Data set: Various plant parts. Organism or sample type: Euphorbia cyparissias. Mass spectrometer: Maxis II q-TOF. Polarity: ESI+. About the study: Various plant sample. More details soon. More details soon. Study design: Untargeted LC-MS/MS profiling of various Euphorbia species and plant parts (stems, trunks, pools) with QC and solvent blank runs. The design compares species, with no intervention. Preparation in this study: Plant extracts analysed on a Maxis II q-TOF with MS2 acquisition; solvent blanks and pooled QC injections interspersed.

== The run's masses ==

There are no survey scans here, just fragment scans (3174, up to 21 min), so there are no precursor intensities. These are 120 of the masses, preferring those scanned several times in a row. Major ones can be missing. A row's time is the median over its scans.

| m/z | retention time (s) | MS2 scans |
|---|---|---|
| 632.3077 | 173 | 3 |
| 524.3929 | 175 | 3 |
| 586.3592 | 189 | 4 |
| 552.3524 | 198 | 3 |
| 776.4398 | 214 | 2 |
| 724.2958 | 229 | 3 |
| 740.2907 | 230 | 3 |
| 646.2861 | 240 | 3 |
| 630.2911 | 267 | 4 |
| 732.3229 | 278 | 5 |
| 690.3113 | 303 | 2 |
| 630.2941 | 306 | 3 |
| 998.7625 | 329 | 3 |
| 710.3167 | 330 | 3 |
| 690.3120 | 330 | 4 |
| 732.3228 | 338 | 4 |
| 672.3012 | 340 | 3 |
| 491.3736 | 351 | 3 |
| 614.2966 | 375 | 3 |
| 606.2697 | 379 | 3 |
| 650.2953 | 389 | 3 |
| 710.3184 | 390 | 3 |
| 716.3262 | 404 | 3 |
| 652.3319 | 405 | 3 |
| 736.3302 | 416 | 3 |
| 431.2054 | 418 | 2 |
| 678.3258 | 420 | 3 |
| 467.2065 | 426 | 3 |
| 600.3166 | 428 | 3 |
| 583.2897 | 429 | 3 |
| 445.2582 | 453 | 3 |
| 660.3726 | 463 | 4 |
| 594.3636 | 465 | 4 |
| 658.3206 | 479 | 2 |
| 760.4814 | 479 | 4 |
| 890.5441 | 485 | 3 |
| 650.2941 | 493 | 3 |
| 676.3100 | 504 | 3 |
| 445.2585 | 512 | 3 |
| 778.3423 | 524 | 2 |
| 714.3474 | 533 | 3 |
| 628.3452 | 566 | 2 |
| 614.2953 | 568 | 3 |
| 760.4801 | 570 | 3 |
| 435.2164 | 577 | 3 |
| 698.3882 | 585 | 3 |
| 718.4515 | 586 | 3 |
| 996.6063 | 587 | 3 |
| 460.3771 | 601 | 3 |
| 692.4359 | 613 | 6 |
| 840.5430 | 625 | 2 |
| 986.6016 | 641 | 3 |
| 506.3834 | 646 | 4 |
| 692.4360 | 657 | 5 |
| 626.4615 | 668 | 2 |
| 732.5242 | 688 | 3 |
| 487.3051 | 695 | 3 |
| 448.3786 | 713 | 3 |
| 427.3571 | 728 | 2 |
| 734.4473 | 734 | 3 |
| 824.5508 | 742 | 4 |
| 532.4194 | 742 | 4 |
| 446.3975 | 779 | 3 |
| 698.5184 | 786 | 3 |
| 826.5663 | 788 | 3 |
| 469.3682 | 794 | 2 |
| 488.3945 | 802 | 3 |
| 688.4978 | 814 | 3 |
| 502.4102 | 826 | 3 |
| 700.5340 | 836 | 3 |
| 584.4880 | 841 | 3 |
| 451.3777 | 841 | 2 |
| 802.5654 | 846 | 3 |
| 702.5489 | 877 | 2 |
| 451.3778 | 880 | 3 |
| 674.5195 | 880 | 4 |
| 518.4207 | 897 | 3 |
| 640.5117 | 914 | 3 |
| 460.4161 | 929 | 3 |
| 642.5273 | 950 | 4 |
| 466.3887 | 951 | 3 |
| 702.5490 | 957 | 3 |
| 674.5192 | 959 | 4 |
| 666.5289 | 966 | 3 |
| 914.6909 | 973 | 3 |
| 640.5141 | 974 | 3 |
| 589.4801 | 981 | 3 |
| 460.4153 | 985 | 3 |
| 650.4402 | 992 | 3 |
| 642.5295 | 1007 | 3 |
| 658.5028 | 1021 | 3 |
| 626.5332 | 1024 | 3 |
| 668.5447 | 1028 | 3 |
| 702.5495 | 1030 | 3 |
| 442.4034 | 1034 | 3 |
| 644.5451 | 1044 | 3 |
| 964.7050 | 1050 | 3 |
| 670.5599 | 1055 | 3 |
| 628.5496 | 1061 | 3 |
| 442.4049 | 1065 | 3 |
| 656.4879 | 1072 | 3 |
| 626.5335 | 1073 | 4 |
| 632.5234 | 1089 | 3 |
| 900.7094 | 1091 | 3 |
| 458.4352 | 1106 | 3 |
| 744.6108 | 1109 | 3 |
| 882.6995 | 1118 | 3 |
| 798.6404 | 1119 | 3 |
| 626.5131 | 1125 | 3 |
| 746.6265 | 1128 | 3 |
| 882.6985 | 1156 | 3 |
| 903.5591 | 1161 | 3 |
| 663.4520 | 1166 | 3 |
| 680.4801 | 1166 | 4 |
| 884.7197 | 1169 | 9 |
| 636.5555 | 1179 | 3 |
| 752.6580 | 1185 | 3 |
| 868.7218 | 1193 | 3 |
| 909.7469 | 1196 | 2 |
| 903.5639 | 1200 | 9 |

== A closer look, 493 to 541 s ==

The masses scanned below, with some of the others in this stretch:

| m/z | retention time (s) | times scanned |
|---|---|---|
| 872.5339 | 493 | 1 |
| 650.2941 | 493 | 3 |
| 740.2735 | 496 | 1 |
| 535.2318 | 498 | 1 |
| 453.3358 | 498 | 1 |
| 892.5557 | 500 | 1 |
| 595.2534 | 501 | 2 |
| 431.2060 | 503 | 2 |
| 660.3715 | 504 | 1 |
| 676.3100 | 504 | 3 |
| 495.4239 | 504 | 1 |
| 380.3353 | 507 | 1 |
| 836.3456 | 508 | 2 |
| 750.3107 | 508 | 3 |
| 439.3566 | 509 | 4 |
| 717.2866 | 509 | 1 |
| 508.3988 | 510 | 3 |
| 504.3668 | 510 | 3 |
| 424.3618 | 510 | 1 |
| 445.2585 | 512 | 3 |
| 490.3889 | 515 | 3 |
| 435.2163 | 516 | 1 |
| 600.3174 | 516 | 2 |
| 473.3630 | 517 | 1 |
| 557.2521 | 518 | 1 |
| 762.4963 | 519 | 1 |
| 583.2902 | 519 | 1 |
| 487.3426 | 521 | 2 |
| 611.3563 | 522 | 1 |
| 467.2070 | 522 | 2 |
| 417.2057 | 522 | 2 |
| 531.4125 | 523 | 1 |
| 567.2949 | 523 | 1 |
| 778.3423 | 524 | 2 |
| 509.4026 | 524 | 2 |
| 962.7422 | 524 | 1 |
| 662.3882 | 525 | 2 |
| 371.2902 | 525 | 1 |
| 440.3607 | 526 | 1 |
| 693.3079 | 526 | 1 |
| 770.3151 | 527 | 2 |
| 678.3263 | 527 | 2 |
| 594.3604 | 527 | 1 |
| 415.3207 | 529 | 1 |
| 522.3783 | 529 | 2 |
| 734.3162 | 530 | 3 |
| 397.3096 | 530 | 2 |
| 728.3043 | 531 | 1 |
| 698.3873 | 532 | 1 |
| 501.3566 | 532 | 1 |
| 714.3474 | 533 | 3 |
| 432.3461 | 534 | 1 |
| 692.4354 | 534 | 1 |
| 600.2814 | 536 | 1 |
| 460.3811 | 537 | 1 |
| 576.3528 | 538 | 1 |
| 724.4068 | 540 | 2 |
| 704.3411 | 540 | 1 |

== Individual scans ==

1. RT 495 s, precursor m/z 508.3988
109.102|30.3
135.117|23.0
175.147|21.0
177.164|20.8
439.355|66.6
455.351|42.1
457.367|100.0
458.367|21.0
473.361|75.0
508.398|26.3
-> Composition C30H54NO5+; not identified further.
Peaks: 508.398 precursor | 473.361 C30H49O4+ (H2O + NH3 lost) | 458.367 C29H48NO3+ | 455.351 C30H47O3+ (2 H2O + NH3 lost) | 177.164 C13H21+ | 175.147 C13H19+ | 135.117 C10H15+ | 109.102 C8H13+

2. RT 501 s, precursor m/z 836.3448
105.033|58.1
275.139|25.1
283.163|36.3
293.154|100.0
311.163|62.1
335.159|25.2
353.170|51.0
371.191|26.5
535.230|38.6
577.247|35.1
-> Composition C44H54NO15+; not identified further.
Peaks: 535.230 C31H35O8+ | 371.191 C15H31O10+ | 353.170 C22H25O4+ | 311.163 C20H23O3+ | 293.154 C20H21O2+ | 275.139 C20H19O+ | 105.033 C7H5O+

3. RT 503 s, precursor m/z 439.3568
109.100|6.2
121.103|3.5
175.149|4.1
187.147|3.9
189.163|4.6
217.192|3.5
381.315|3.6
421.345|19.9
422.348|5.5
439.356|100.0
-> Composition C30H47O2+; not identified further.
Peaks: 439.356 precursor | 421.345 C30H45O+ (H2O lost) | 381.315 C27H41O+ (C3H6O lost) | 217.192 C16H25+ | 189.163 C14H21+ | 187.147 C14H19+ | 175.149 C13H19+ | 109.100 C8H13+

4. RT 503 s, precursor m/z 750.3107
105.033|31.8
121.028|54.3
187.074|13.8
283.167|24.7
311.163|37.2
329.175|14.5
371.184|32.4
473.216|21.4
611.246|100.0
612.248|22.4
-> Ion C40H48NO13+, likely [M+NH4]+ of C40H44O13; structure open. Class: Prenol lipids.
Peaks: 611.246 C33H39O11+ | 473.216 C26H33O8+ | 371.184 C22H27O5+ | 329.175 C20H25O4+ | 311.163 C20H23O3+ | 283.167 C19H23O2+ | 187.074 C12H11O2+ | 121.028 C7H5O2+ | 105.033 C7H5O+

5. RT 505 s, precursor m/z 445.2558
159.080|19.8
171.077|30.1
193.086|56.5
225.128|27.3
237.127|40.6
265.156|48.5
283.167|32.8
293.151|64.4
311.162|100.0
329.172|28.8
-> Composition C26H37O6+; not identified further.
Peaks: 329.172 C20H25O4+ | 311.162 C20H23O3+ | 283.167 C19H23O2+ | 265.156 C19H21O+ | 237.127 C17H17O+ | 225.128 C16H17O+ | 193.086 C11H13O3+ | 159.080 C11H11O+

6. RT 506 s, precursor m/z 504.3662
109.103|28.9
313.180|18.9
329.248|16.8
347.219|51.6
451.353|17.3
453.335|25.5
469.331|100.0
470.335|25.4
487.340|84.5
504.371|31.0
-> Ion C30H50NO5+, likely [M+NH4]+ of C30H46O5; structure open.
Peaks: 504.371 precursor | 487.340 C30H47O5+ (NH3 lost) | 469.331 C30H45O4+ (H2O + NH3 lost) | 347.219 C21H31O4+ | 329.248 C22H33O2+ | 109.103 C8H13+

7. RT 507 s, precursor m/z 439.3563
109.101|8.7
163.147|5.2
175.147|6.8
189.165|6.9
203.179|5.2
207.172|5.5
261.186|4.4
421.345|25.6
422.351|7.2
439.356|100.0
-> Composition C30H47O2+; not identified further.
Peaks: 439.356 precursor | 421.345 C30H45O+ (H2O lost) | 261.186 C17H25O2+ | 207.172 C14H23O+ | 203.179 C15H23+ | 189.165 C14H21+ | 175.147 C13H19+ | 163.147 C12H19+ | 109.101 C8H13+

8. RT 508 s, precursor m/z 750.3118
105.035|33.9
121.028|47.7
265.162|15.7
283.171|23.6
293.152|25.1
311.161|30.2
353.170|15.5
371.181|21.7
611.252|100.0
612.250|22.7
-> Composition C40H48NO13+; not identified further. Class: Prenol lipids.
Peaks: 612.250 C32H38NO11+ | 611.252 C33H39O11+ | 353.170 C22H25O4+ | 311.161 C20H23O3+ | 293.152 C20H21O2+ | 265.162 C12H25O6+ | 121.028 C7H5O2+ | 105.035 C7H5O+

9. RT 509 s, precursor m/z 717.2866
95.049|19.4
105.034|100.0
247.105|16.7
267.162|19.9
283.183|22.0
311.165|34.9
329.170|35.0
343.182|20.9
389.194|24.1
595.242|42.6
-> Best ion formula, uncertain: C40H45O12+. This ion alone may not settle the call.
Peaks: 389.194 C22H29O6+ | 311.165 C20H23O3+ | 267.162 C15H23O4+ | 105.034 C7H5O+ | 95.049 C6H7O+

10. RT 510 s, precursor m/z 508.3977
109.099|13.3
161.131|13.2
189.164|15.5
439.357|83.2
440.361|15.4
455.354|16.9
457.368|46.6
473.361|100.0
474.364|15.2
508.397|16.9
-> Ion C30H54NO5+, likely [M+NH4]+ of C30H50O5; structure open.
Peaks: 508.397 precursor | 473.361 C30H49O4+ (H2O + NH3 lost) | 455.354 C30H47O3+ (2 H2O + NH3 lost) | 189.164 C14H21+ | 161.131 C12H17+ | 109.099 C8H13+

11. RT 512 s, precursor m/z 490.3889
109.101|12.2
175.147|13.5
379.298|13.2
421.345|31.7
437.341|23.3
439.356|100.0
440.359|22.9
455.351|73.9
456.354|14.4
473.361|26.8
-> Ion C30H52NO4+, likely [M+NH4]+ of C30H48O4; structure open.
Peaks: 473.361 C30H49O4+ (NH3 lost) | 455.351 C30H47O3+ (H2O + NH3 lost) | 437.341 C30H45O2+ (2 H2O + NH3 lost) | 379.298 C27H39O+ | 175.147 C13H19+ | 109.101 C8H13+

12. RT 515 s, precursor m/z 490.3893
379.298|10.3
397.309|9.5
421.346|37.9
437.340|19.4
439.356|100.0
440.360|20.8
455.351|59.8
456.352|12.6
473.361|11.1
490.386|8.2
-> Ion C30H52NO4+, likely [M+NH4]+ of C30H48O4; structure open.

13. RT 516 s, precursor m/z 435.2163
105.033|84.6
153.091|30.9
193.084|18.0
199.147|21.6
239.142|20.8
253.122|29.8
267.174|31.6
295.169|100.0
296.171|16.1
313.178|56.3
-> Composition C27H31O5+; not identified further.
Peaks: 313.178 C20H25O3+ | 295.169 C20H23O2+ | 267.174 C19H23O+ | 253.122 C17H17O2+ | 239.142 C17H19O+ | 199.147 C15H19+ | 193.084 C11H13O3+ | 153.091 C9H13O2+ | 105.033 C7H5O+

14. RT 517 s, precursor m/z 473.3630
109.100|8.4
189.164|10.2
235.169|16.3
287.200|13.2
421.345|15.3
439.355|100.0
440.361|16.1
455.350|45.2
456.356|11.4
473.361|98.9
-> Composition C30H49O4+; not identified further.

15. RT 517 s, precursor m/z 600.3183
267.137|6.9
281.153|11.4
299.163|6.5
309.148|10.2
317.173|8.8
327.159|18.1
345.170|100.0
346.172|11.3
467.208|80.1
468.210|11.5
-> Ion C33H46NO9+, likely [M+NH4]+ of C33H42O9; structure open.
Peaks: 467.208 C27H31O7+ | 345.170 C20H25O5+ | 327.159 C20H23O4+ | 317.173 C19H25O4+ | 309.148 C20H21O3+ | 299.163 C19H23O3+ | 281.153 C19H21O2+ | 267.137 C18H19O2+

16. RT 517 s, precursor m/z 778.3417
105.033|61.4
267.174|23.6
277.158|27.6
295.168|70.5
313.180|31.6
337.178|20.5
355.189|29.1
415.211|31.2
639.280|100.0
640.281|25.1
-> Ion C42H52NO13+, likely [M+NH4]+ of C42H48O13; structure open.
Peaks: 639.280 C35H43O11+ | 415.211 C24H31O6+ | 355.189 C22H27O4+ | 337.178 C22H25O3+ | 313.180 C20H25O3+ | 295.168 C20H23O2+ | 277.158 C20H21O+ | 267.174 C19H23O+ | 105.033 C7H5O+

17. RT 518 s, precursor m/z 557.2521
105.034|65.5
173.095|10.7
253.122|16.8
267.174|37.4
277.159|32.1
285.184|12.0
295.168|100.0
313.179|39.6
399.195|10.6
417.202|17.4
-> [M+H]+ of C34H36O7; a weak lead is Ingenol 3,20-dibenzoate, CC1=CC23C(=O)C(C=C(COC(=O)c4ccccc4)C(O)C2(O)C1OC(=O)c1ccccc1)C1C(CC3C)C1(C)C or something close to it. Class: Prenol lipids.
Peaks: 417.202 C27H29O4+ | 399.195 C27H27O3+ | 313.179 C20H25O3+ | 295.168 C20H23O2+ | 285.184 C19H25O2+ | 277.159 C20H21O+ | 267.174 C19H23O+ | 253.122 C17H17O2+ | 173.095 C12H13O+ | 105.034 C7H5O+
Chance of each structure for C34H36O7 [M+H]+: Ingenol 3,20-dibenzoate, CC1=CC23C(=O)C(C=C(COC(=O)c4ccccc4)C(O)C2(O)C1OC(=O)c1ccccc1)C1C(CC3C)C1(C)C, p=11% | other, p=89%

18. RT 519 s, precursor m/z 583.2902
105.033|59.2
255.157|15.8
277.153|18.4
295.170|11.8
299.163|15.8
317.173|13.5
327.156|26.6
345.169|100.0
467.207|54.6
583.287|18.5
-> Elutes with scan 15, and together they fit one molecule, C33H42O9, as [M+NH4]+ there and [M+H]+ here. So this ion is probably C33H43O9+.
Peaks: 583.287 precursor | 467.207 C27H31O7+ | 345.169 C20H25O5+ | 327.156 C20H23O4+ | 317.173 C19H25O4+ | 299.163 C19H23O3+ | 295.170 C20H23O2+ | 255.157 C14H23O4+ | 105.033 C7H5O+

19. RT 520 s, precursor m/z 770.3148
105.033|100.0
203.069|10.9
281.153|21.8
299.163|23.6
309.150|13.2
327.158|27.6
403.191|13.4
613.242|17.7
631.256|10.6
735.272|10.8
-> Ion C43H48NO12+, likely [M+NH4]+ of C43H44O12; structure open.
Peaks: 735.272 C43H43O11+ (H2O + NH3 lost) | 631.256 C36H39O10+ | 613.242 C36H37O9+ | 327.158 C20H23O4+ | 309.150 C20H21O3+ | 299.163 C19H23O3+ | 281.153 C19H21O2+ | 203.069 C12H11O3+ | 105.033 C7H5O+

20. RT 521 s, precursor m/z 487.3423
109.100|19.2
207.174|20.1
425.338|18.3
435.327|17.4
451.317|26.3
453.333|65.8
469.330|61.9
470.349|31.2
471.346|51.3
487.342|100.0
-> Composition C30H47O5+; not identified further.
Peaks: 487.342 precursor | 469.330 C30H45O4+ (H2O lost) | 451.317 C30H43O3+ (2 H2O lost) | 425.338 C29H45O2+ (CH2O3 lost) | 207.174 C14H23O+ | 109.100 C8H13+

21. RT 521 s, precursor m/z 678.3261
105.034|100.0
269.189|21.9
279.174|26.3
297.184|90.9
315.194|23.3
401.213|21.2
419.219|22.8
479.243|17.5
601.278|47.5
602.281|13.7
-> Best ion formula, uncertain: C38H48NO10+.
Peaks: 601.278 C36H41O8+ (C2H7NO2 lost) | 479.243 C29H35O6+ | 419.219 C27H31O4+ | 315.194 C20H27O3+ | 297.184 C20H25O2+ | 279.174 C20H23O+ | 269.189 C19H25O+ | 105.034 C7H5O+

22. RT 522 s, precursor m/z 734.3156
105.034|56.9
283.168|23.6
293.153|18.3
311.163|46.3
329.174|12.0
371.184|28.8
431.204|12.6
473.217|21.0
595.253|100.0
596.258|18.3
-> [M+NH4]+ of C40H44O12; a weak lead is C=C1C(OC(C)=O)C(OC(=O)c2ccccc2)C(=O)C(C)(C)C=CC(C)C(=O)C2(OC(C)=O)CC(C)C(OC(C)=O)C2C1OC(=O)c1ccccc1 or something close to it.
Peaks: 595.253 C33H39O10+ | 473.217 C26H33O8+ | 371.184 C22H27O5+ | 329.174 C20H25O4+ | 311.163 C20H23O3+ | 293.153 C20H21O2+ | 283.168 C19H23O2+ | 105.034 C7H5O+

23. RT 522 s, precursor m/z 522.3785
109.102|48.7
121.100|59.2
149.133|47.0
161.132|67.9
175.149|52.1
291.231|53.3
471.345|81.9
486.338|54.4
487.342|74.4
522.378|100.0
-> Best ion formula, uncertain: C30H52NO6+.
Peaks: 522.378 precursor | 487.342 C30H47O5+ (H2O + NH3 lost) | 291.231 C19H31O2+ | 175.149 C13H19+ | 161.132 C12H17+ | 149.133 C11H17+ | 109.102 C8H13+

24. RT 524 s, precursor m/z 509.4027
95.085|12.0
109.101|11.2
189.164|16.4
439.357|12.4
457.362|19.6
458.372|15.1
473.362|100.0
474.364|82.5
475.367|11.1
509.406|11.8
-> Ion C30H54NO5+, likely [M+NH4]+ of C30H50O5; structure open. The selected precursor is its M+1 isotope peak.

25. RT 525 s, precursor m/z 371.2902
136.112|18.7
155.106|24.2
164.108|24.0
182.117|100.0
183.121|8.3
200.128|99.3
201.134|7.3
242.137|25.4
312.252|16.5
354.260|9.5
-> Composition C20H39N2O4+; not identified further. Class: Fatty Acyls.
Peaks: 354.260 C20H36NO4+ (NH3 lost) | 312.252 C18H34NO3+ (C2H5NO lost) | 242.137 C12H20NO4+ | 200.128 C10H18NO3+ | 182.117 C10H16NO2+ | 164.108 C10H14NO+ | 155.106 C9H15O2+ | 136.112 C9H14N+

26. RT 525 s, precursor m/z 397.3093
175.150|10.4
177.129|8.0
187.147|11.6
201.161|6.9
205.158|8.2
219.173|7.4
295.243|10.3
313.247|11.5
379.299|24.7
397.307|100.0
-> Composition C27H41O2+; not identified further.
Peaks: 397.307 precursor | 379.299 C27H39O+ (H2O lost) | 295.243 C22H31+ | 219.173 C15H23O+ | 205.158 C14H21O+ | 201.161 C15H21+ | 187.147 C14H19+ | 177.129 C12H17O+

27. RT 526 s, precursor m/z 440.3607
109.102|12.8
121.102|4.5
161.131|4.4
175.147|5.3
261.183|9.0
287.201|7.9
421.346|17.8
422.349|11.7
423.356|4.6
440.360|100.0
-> Best ion formula, uncertain: C30H47O2+. The selected precursor is its M+1 isotope peak.

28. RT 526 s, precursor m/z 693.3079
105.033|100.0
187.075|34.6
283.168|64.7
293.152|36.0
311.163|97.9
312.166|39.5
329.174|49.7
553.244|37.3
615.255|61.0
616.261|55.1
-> Best ion formula, uncertain: C38H46NO11+. The selected precursor is its M+1 isotope peak.

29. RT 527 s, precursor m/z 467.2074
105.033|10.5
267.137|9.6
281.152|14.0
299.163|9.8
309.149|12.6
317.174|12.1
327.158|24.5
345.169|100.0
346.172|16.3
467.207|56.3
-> Ion C27H31O7+, likely [M+H]+ of C27H30O7; structure open.
Peaks: 467.207 precursor | 345.169 C20H25O5+ | 327.158 C20H23O4+ | 317.174 C19H25O4+ | 309.149 C20H21O3+ | 299.163 C19H23O3+ | 281.152 C19H21O2+ | 267.137 C18H19O2+ | 105.033 C7H5O+

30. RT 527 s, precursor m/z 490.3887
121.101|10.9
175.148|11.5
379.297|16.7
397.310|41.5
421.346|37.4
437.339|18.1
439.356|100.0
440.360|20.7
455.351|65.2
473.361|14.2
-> Ion C30H52NO4+, likely [M+NH4]+ of C30H48O4; structure open.
Peaks: 473.361 C30H49O4+ (NH3 lost) | 455.351 C30H47O3+ (H2O + NH3 lost) | 437.339 C30H45O2+ (2 H2O + NH3 lost) | 397.310 C27H41O2+ | 379.297 C27H39O+ | 175.148 C13H19+

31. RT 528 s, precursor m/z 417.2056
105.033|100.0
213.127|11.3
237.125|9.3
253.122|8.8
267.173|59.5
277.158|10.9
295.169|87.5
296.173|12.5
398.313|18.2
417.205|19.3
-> Composition C27H29O4+; not identified further.
Peaks: 417.205 precursor | 295.169 C20H23O2+ | 277.158 C20H21O+ | 267.173 C19H23O+ | 253.122 C17H17O2+ | 237.125 C17H17O+ | 213.127 C15H17O+ | 105.033 C7H5O+

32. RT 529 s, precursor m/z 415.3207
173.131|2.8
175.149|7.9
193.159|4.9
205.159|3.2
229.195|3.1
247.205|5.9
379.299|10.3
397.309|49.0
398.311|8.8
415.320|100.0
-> Level 3: related to the [M+H]+ ion of 9-acetyl-17-hydroxy-10,14-dimethyl-20-oxahexacyclo[11.9.0.0<2,10>.0<4,9>.0<14, 19>.0<19,21>]docosane, CC(=O)C12CCCCC1CC1C3CC4OC45CC(O)CCC5(C)C3CCC12C, with +C2H4 (+28.0313 Da). Formula C27H42O3, [M+H]+. The link is tentative.
Peaks: 415.320 precursor | 397.309 C27H41O2+ (H2O lost) | 379.299 C27H39O+ (2 H2O lost) | 229.195 C17H25+ | 205.159 C14H21O+ | 193.159 C13H21O+ | 175.149 C13H19+ | 173.131 C13H17+

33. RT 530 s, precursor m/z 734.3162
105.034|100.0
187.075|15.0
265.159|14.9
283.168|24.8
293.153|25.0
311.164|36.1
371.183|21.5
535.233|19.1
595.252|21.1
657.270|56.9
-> Best ion formula, uncertain: C40H48NO12+.
Peaks: 657.270 C38H41O10+ (C2H7NO2 lost) | 595.252 C33H39O10+ | 535.233 C31H35O8+ | 371.183 C22H27O5+ | 311.164 C20H23O3+ | 293.153 C20H21O2+ | 283.168 C19H23O2+ | 265.159 C19H21O+ | 187.075 C12H11O2+ | 105.034 C7H5O+

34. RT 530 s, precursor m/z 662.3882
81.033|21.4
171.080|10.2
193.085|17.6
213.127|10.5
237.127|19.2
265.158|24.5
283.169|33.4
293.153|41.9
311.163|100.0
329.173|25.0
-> Ion C36H56NO10+, likely [M+NH4]+ of C36H52O10; structure open. Class: Prenol lipids.
Peaks: 329.173 C20H25O4+ | 311.163 C20H23O3+ | 293.153 C20H21O2+ | 283.169 C19H23O2+ | 265.158 C19H21O+ | 237.127 C17H17O+ | 213.127 C15H17O+ | 193.085 C11H13O3+ | 171.080 C12H11O+ | 81.033 C5H5O+
Chance of each structure for C36H52O10 [M+NH4]+: CCCCCCCC(O)C(O)C=CC=CC(=O)OC1C(C)C2(O)C(C=C(CO)CC3(O)C(=O)C(C)=CC32)C2C(C)(C)C12OC(C)=O, p=16% | other, p=84%

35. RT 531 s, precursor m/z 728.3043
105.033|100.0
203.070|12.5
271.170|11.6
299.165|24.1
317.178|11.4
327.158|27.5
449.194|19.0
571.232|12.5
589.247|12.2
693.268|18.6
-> Candidate ion formulas, none certain: C41H46NO11+, score 0.11. Precursor loses H2O + NH3 to 693.268.

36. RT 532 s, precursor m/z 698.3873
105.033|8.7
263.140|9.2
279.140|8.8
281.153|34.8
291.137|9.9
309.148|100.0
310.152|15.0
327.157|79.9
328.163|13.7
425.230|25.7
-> Ion C39H56NO10+, likely [M+NH4]+ of C39H52O10; structure open. Class: Prenol lipids.
Peaks: 425.230 C26H33O5+ | 328.163 C12H26NO9+ | 327.157 C20H23O4+ | 309.148 C20H21O3+ | 291.137 C20H19O2+ | 281.153 C19H21O2+ | 279.140 C19H19O2+ | 263.140 C19H19O+ | 105.033 C7H5O+

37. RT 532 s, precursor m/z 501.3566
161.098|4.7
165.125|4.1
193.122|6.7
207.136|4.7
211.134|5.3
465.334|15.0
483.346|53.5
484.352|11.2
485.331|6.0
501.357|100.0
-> Best ion formula, uncertain: C31H49O5+.
Peaks: 501.357 precursor | 483.346 C31H47O4+ (H2O lost) | 465.334 C31H45O3+ (2 H2O lost) | 211.134 C12H19O3+ | 207.136 C13H19O2+ | 193.122 C12H17O2+

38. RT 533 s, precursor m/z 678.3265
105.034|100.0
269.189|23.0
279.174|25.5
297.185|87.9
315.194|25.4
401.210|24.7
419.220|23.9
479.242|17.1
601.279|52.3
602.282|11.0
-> Best ion formula, uncertain: C38H48NO10+.
Peaks: 601.279 C36H41O8+ (C2H7NO2 lost) | 479.242 C29H35O6+ | 419.220 C27H31O4+ | 401.210 C27H29O3+ | 315.194 C20H27O3+ | 297.185 C20H25O2+ | 279.174 C20H23O+ | 269.189 C19H25O+ | 105.034 C7H5O+

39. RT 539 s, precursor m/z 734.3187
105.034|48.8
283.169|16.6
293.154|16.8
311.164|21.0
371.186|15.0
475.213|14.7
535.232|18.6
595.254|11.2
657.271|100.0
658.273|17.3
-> Best ion formula, uncertain: C40H48NO12+.
Peaks: 657.271 C38H41O10+ (C2H7NO2 lost) | 595.254 C33H39O10+ | 535.232 C31H35O8+ | 371.186 C22H27O5+ | 311.164 C20H23O3+ | 293.154 C20H21O2+ | 283.169 C19H23O2+ | 105.034 C7H5O+

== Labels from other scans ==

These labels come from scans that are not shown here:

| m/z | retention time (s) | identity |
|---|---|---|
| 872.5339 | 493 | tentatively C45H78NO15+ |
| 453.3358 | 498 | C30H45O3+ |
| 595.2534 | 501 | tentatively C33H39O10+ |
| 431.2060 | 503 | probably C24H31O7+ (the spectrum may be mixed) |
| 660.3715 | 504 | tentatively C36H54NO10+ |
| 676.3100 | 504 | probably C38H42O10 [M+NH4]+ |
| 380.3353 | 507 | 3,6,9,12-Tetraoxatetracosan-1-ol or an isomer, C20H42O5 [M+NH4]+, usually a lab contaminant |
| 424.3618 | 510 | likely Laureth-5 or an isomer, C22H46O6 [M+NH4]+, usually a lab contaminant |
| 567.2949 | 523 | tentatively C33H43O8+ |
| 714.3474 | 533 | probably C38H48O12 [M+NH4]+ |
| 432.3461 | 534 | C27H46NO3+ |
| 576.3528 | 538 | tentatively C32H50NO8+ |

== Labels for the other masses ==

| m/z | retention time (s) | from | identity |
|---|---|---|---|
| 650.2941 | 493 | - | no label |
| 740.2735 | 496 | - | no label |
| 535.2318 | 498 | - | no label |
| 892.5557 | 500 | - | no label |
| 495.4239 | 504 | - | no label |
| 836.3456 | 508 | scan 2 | C44H54NO15+ |
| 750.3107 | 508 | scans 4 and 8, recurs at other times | probably C40H44O13 [M+NH4]+ (perhaps background, or a peak's tail) |
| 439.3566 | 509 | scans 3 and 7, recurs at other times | C30H47O2+ (perhaps background, or a peak's tail) |
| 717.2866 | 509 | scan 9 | tentatively C40H45O12+ |
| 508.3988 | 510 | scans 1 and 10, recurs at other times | probably C30H50O5 [M+NH4]+ (perhaps background, or a peak's tail) |
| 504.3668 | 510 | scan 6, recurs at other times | probably C30H46O5 [M+NH4]+ (perhaps background, or a peak's tail) |
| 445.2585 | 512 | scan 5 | C26H37O6+ |
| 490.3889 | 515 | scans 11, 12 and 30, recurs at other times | probably C30H48O4 [M+NH4]+ (perhaps background, or a peak's tail) |
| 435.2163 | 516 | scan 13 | C27H31O5+ |
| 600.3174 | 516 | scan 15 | probably C33H42O9 [M+NH4]+ |
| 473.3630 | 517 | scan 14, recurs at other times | probably C30H49O4+ (perhaps background, or a peak's tail) |
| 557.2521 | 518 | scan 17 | tentatively Ingenol 3,20-dibenzoate or an isomer, C34H36O7 [M+H]+ |
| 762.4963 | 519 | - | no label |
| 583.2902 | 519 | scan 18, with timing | probably [M+H]+ of the molecule that gives 600.3174 (C33H42O9) |
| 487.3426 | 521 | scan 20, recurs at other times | C30H47O5+ (perhaps background, or a peak's tail) |
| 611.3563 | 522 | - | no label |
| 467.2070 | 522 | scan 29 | probably C27H30O7 [M+H]+ |
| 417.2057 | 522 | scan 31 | C27H29O4+ |
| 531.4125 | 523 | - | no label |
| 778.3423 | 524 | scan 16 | probably C42H48O13 [M+NH4]+ |
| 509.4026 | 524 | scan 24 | perhaps an isotope peak of C30H54NO5+ |
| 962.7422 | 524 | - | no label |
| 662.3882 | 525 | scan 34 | probably C36H52O10 [M+NH4]+ |
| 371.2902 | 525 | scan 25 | C20H39N2O4+ |
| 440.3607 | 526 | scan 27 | perhaps an isotope peak of C30H47O2+ |
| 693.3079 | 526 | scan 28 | perhaps an isotope peak of C38H46NO11+ |
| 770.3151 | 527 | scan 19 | probably C43H44O12 [M+NH4]+ |
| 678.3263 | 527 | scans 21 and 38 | tentatively C38H48NO10+ |
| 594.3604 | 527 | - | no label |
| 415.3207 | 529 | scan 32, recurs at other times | probably C27H42O3 [M+H]+ (perhaps background, or a peak's tail) |
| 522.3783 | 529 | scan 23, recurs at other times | tentatively C30H52NO6+ (perhaps background, or a peak's tail) |
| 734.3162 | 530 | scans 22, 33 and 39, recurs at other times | tentatively C=C1C(OC(C)=O)C(OC(=O)c2ccccc2)C(=O)C(C)(C)C=CC(C)C(=O)C2(OC(C)=O)CC(C)C(OC(C)=O)C2C1OC(=O)c1ccccc1 or an isomer, C40H44O12 [M+NH4]+ (perhaps background, or a peak's tail) |
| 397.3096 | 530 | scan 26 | C27H41O2+ |
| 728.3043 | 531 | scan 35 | no label |
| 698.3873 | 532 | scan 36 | probably C39H52O10 [M+NH4]+ |
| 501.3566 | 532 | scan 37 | tentatively C31H49O5+ |
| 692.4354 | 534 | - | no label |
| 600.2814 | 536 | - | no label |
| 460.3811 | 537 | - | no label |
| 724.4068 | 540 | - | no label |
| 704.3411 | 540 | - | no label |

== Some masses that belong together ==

- At 516 s, 2 masses probably come from one molecule, C33H42O9: 600.3174 [M+NH4]+ and 583.2902 [M+H]+.